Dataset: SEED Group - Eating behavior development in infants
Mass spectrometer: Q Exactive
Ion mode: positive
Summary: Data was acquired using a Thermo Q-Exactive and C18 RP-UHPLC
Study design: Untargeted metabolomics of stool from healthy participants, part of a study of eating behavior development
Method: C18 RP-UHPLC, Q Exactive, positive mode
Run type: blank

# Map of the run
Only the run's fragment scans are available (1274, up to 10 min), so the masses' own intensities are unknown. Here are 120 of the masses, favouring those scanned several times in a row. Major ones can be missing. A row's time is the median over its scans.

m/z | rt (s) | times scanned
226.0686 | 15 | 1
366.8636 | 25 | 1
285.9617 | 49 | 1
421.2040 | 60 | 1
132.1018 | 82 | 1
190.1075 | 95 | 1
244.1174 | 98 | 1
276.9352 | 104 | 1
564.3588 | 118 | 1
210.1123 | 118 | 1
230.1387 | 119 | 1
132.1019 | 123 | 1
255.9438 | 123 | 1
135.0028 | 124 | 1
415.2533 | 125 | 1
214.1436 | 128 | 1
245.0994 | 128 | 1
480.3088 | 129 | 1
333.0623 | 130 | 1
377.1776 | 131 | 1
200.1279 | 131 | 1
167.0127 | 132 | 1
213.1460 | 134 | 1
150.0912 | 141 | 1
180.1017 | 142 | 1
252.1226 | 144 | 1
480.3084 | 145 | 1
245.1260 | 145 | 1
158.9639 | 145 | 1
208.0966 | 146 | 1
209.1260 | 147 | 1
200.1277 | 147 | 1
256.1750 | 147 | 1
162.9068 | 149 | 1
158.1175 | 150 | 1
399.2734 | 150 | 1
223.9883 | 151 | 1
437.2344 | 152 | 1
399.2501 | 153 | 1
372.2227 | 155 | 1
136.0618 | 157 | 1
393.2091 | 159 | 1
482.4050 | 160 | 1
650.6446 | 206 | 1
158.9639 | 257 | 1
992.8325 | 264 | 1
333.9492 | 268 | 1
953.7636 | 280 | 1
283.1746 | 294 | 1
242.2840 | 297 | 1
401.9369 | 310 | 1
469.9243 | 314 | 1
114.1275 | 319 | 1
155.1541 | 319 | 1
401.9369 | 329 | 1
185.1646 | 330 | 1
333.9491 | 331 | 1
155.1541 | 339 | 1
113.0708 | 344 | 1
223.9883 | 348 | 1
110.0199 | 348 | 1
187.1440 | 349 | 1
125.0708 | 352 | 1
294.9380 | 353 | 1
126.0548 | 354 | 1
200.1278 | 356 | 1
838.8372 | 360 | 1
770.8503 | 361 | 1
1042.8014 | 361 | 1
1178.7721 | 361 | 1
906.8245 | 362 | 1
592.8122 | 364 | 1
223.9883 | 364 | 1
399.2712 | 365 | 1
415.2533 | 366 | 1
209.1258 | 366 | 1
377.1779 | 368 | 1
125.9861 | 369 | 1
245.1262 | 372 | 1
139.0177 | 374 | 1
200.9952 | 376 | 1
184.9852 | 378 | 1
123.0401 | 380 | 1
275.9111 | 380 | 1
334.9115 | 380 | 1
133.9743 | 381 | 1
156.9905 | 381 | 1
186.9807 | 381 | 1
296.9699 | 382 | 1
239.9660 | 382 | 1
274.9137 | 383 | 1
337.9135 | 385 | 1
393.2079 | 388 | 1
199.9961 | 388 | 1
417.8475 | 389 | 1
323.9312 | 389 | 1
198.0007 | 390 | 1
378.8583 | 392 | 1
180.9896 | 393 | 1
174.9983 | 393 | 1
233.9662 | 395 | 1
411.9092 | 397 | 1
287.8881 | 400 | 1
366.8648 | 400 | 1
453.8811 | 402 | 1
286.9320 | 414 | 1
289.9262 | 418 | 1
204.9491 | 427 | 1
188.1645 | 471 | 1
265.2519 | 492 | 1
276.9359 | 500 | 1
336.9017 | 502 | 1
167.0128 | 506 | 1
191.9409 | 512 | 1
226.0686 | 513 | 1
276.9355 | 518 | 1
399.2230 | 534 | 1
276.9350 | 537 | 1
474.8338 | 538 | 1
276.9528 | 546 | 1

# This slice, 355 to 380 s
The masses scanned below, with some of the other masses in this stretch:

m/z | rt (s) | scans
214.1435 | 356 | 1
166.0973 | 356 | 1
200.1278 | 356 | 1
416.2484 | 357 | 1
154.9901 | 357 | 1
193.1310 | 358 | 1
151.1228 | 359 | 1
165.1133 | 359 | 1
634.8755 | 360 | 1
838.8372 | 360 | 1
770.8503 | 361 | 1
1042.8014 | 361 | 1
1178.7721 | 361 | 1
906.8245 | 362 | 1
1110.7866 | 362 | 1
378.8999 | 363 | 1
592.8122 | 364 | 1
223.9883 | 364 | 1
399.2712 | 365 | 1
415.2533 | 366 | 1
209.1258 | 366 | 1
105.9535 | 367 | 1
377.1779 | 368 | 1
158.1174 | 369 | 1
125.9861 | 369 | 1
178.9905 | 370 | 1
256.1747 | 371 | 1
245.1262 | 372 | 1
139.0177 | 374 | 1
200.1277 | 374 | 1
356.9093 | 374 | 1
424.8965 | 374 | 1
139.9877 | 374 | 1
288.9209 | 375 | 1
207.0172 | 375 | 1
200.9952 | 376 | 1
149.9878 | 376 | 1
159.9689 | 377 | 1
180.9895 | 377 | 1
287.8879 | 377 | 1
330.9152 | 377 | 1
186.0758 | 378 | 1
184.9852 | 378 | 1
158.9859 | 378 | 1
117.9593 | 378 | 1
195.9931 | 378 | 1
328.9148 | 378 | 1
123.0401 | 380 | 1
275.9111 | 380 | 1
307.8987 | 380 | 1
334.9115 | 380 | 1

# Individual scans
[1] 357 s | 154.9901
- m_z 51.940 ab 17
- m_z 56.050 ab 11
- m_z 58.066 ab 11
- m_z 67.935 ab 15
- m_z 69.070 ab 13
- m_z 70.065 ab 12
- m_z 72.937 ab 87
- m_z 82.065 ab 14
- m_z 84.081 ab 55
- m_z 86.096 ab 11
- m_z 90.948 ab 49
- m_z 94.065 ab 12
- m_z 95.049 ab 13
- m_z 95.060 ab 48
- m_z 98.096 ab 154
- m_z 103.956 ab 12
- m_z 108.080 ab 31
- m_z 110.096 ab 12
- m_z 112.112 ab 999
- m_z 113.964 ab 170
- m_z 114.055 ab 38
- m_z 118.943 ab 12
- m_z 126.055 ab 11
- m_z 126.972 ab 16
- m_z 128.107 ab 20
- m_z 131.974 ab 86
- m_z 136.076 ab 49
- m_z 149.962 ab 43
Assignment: Probably not a sample metabolite as such: iron adduct ion, FeC4H7N2O+.

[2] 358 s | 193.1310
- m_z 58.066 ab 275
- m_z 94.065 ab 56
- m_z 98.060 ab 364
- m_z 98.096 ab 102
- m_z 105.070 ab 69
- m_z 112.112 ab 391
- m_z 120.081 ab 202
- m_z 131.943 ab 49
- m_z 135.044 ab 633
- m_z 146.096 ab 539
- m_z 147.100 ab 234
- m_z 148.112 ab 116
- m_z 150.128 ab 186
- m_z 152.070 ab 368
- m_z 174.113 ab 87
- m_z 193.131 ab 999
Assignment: The ion is C9H18N2NaO+. This ion alone may not settle the call.

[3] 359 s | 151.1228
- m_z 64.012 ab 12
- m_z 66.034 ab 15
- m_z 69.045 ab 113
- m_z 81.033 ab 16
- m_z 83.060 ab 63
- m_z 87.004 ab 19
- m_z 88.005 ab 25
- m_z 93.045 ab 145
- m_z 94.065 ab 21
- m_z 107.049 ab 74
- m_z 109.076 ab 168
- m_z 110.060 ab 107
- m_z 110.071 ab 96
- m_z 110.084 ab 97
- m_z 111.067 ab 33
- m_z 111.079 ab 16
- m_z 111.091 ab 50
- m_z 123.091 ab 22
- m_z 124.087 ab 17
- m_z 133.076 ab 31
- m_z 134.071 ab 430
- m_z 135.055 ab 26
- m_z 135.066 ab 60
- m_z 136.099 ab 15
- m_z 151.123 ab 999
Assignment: Ion formula probably C9H15N2+.

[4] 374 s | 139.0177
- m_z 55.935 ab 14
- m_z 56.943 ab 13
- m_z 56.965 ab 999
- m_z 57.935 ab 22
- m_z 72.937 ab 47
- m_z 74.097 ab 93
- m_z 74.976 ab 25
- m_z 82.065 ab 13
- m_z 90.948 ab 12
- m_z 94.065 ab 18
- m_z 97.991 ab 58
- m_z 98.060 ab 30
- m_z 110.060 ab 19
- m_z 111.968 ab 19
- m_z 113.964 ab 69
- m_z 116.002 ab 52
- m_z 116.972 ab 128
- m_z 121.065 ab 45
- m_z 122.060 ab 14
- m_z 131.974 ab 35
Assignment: Likely inorganic or metal-containing ion.

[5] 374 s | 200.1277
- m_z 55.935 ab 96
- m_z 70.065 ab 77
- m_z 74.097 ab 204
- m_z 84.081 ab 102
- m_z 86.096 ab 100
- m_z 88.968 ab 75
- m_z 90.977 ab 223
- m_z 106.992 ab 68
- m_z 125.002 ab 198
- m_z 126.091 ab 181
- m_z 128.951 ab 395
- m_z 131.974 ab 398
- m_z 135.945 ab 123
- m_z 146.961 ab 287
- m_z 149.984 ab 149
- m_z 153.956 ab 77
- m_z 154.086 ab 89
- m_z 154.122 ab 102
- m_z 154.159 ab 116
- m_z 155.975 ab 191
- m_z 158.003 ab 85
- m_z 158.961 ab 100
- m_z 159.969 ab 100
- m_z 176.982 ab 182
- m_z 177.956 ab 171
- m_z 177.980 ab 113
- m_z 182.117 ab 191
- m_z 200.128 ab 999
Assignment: The ion is C10H18NO3+. A better scan would help confirm this. Some main peaks are unassigned, so the spectrum may be mixed.

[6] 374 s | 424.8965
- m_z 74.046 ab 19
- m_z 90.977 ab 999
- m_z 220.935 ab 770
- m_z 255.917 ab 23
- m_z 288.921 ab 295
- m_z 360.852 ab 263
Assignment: Likely inorganic or metal-containing ion. A better scan would help confirm this.

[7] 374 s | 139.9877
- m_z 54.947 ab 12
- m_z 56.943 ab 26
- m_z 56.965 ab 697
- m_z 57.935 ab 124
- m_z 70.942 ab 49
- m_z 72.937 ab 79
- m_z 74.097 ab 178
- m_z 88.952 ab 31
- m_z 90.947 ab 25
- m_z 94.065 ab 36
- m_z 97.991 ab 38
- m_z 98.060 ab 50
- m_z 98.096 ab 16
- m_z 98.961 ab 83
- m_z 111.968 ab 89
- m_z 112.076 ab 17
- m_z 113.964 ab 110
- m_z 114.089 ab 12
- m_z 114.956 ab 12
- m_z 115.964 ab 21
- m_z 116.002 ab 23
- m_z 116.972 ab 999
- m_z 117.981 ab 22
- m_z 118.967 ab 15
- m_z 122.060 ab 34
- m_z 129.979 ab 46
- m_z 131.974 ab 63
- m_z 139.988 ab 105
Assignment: Likely inorganic or metal-containing ion.

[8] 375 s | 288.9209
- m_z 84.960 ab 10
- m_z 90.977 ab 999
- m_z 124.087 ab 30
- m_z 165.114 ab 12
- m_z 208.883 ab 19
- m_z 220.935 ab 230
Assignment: Likely inorganic or metal-containing ion.

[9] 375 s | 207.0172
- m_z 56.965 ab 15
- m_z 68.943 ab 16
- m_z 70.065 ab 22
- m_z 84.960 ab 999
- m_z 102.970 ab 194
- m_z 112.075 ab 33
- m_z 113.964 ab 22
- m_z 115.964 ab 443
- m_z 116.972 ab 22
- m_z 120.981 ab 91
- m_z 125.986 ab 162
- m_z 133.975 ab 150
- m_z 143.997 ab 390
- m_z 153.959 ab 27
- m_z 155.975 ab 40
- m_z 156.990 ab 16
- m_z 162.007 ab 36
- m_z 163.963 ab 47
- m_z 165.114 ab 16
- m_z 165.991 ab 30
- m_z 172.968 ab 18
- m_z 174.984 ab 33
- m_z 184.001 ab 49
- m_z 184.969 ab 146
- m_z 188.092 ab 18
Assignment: Likely inorganic or metal-containing ion.

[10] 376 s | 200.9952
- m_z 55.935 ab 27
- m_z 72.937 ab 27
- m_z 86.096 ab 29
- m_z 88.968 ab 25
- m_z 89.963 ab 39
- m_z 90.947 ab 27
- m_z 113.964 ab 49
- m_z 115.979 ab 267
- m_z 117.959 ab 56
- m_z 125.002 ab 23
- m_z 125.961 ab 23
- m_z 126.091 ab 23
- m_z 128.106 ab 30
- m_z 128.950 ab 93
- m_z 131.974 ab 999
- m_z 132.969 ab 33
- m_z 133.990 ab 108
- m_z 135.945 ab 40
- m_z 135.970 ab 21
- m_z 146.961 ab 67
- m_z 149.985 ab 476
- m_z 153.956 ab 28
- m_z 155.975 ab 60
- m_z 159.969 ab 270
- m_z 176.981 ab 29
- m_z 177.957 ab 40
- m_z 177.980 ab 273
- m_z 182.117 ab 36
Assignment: Likely inorganic or metal-containing ion.

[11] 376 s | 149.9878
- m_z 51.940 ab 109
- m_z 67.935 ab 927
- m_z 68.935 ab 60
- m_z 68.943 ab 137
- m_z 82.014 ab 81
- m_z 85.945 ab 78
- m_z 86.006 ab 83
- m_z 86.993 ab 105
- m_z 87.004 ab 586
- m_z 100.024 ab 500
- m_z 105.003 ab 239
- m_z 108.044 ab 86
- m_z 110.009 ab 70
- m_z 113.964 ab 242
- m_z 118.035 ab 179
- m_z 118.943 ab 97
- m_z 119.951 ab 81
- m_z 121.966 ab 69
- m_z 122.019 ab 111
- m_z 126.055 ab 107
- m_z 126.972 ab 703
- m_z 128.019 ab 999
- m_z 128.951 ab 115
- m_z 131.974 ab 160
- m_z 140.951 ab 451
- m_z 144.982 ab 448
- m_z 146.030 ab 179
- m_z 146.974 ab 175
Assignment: Likely inorganic or metal-containing ion.

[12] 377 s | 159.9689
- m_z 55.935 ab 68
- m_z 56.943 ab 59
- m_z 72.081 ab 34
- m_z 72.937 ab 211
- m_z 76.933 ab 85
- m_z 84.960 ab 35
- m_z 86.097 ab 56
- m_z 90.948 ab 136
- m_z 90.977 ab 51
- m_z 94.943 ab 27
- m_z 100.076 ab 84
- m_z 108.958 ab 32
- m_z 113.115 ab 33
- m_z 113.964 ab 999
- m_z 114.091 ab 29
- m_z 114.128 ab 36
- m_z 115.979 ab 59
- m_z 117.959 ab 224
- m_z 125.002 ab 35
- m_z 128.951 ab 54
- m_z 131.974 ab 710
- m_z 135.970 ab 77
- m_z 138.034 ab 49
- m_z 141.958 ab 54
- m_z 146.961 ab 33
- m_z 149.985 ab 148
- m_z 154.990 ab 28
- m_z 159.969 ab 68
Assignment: Likely inorganic or metal-containing ion.

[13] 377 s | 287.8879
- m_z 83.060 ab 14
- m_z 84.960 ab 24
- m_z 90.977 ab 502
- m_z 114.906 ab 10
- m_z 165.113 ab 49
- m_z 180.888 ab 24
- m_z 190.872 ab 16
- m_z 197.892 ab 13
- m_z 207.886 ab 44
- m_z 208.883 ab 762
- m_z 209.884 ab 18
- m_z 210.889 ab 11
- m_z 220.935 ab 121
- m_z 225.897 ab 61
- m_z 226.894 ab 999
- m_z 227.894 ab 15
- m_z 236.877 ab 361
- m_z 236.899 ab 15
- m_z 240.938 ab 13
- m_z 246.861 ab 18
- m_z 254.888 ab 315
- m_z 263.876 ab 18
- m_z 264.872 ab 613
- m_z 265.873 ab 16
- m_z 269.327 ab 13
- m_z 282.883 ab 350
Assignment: Likely inorganic or metal-containing ion.

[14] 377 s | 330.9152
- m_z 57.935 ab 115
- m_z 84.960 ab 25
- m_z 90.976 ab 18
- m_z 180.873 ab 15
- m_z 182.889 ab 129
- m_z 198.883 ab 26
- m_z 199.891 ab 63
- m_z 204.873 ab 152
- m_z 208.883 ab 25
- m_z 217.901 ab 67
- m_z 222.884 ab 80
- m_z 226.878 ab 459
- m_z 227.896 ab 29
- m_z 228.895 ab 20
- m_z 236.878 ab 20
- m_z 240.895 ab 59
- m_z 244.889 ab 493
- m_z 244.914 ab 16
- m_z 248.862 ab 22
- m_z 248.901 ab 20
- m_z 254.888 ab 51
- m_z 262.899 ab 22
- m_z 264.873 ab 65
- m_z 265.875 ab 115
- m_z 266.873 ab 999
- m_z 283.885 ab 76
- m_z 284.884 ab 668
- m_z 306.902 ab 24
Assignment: Likely inorganic or metal-containing ion.

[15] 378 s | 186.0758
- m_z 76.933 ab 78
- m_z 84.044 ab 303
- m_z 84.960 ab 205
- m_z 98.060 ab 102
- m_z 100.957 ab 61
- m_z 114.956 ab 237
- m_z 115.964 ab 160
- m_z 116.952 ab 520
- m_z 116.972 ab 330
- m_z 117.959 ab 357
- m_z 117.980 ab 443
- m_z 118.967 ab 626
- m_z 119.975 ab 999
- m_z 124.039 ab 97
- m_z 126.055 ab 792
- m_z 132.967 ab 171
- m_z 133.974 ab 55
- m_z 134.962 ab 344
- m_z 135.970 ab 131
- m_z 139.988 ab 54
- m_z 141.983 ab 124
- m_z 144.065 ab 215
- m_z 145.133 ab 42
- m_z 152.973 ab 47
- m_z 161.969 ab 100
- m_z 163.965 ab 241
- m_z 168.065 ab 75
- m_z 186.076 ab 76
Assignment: Ion formula probably C8H12NO4+. Some main peaks are unassigned, so the spectrum may be mixed.

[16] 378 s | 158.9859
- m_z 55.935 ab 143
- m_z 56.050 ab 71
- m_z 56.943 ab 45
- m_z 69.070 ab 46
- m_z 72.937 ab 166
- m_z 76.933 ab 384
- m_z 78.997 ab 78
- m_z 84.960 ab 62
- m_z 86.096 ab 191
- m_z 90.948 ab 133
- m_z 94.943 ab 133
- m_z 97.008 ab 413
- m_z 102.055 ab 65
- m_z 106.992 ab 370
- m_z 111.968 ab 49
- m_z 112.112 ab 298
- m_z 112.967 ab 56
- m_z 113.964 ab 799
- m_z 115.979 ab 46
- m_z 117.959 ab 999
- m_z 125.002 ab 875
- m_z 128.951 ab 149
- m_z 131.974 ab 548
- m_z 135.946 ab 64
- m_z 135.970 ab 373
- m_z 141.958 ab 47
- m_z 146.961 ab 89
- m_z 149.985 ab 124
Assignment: Probably not a sample metabolite as such: chromium adduct ion, CrC2H7N2O3+.

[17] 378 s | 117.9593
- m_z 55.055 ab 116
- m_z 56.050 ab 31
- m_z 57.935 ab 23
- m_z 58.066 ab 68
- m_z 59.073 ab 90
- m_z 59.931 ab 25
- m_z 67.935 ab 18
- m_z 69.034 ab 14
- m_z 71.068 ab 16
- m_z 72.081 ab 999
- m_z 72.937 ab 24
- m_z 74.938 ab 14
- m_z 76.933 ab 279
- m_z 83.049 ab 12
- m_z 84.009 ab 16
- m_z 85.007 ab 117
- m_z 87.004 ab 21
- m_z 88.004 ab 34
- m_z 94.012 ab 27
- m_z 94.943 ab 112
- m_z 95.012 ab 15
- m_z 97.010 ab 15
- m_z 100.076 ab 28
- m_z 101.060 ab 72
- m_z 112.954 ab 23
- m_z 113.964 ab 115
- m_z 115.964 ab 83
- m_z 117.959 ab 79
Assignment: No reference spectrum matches. No confident formula.

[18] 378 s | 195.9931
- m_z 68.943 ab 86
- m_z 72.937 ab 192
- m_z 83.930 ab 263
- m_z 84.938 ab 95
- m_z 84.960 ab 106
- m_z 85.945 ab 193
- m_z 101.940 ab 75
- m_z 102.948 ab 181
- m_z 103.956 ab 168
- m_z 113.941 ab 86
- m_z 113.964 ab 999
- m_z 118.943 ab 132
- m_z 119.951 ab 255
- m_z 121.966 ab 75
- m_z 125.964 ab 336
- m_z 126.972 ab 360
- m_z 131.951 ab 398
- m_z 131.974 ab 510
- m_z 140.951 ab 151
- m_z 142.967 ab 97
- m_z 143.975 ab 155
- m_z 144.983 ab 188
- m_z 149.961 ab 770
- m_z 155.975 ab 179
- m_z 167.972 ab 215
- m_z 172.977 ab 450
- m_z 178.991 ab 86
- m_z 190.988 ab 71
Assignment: Likely inorganic or metal-containing ion.

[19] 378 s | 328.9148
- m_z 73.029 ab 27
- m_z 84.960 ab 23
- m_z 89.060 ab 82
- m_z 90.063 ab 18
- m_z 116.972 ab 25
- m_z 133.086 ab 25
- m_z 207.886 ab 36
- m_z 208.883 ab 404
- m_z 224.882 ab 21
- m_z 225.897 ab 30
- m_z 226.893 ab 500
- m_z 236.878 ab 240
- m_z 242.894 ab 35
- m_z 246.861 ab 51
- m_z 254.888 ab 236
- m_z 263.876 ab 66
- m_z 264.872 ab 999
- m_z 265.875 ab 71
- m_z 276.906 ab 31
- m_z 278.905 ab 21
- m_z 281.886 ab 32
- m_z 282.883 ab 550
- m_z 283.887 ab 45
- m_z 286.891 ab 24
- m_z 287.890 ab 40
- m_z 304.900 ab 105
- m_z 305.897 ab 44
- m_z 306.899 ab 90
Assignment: Likely inorganic or metal-containing ion.

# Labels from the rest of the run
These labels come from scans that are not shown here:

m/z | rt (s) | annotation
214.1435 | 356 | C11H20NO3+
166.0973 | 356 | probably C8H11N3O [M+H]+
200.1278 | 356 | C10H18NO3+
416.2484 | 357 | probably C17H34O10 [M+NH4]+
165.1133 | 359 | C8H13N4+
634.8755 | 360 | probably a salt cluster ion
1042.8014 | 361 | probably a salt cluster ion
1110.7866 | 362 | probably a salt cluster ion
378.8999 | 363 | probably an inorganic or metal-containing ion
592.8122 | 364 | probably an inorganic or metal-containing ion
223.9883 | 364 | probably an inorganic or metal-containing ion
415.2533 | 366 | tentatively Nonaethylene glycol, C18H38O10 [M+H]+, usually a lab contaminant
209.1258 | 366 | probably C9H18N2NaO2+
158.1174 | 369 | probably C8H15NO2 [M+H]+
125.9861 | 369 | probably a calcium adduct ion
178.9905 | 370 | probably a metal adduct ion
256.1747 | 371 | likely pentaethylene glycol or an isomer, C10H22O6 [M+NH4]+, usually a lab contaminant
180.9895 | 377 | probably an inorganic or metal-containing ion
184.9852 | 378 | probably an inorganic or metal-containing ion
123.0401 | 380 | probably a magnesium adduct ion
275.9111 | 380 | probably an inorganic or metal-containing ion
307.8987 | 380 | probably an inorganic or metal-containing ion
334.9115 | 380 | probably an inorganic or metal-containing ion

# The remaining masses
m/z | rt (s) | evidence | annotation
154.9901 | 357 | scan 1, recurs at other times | probably an iron adduct ion (perhaps background, or a peak's tail)
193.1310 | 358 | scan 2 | probably C9H18N2NaO+
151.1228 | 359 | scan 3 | tentatively C9H15N2+
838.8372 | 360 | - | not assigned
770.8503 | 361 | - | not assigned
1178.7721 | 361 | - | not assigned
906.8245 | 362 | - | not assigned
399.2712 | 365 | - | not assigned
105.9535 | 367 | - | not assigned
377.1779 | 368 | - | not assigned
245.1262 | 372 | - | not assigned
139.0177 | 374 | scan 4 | probably an inorganic or metal-containing ion
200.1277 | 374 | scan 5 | probably C10H18NO3+ (the spectrum may be mixed)
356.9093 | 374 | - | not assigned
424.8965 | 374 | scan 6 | probably an inorganic or metal-containing ion
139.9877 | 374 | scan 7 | probably an inorganic or metal-containing ion
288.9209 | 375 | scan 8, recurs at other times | probably an inorganic or metal-containing ion (perhaps background, or a peak's tail)
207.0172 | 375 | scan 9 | probably an inorganic or metal-containing ion
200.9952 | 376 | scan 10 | probably an inorganic or metal-containing ion
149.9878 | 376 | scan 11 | probably an inorganic or metal-containing ion
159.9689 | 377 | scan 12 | probably an inorganic or metal-containing ion
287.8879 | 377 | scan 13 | probably an inorganic or metal-containing ion
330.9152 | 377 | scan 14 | probably an inorganic or metal-containing ion
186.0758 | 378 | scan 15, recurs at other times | tentatively C8H12NO4+ (the spectrum may be mixed) (perhaps background, or a peak's tail)
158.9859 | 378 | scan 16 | probably a chromium adduct ion
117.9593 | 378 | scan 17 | not assigned
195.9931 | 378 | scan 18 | probably an inorganic or metal-containing ion
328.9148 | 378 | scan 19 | probably an inorganic or metal-containing ion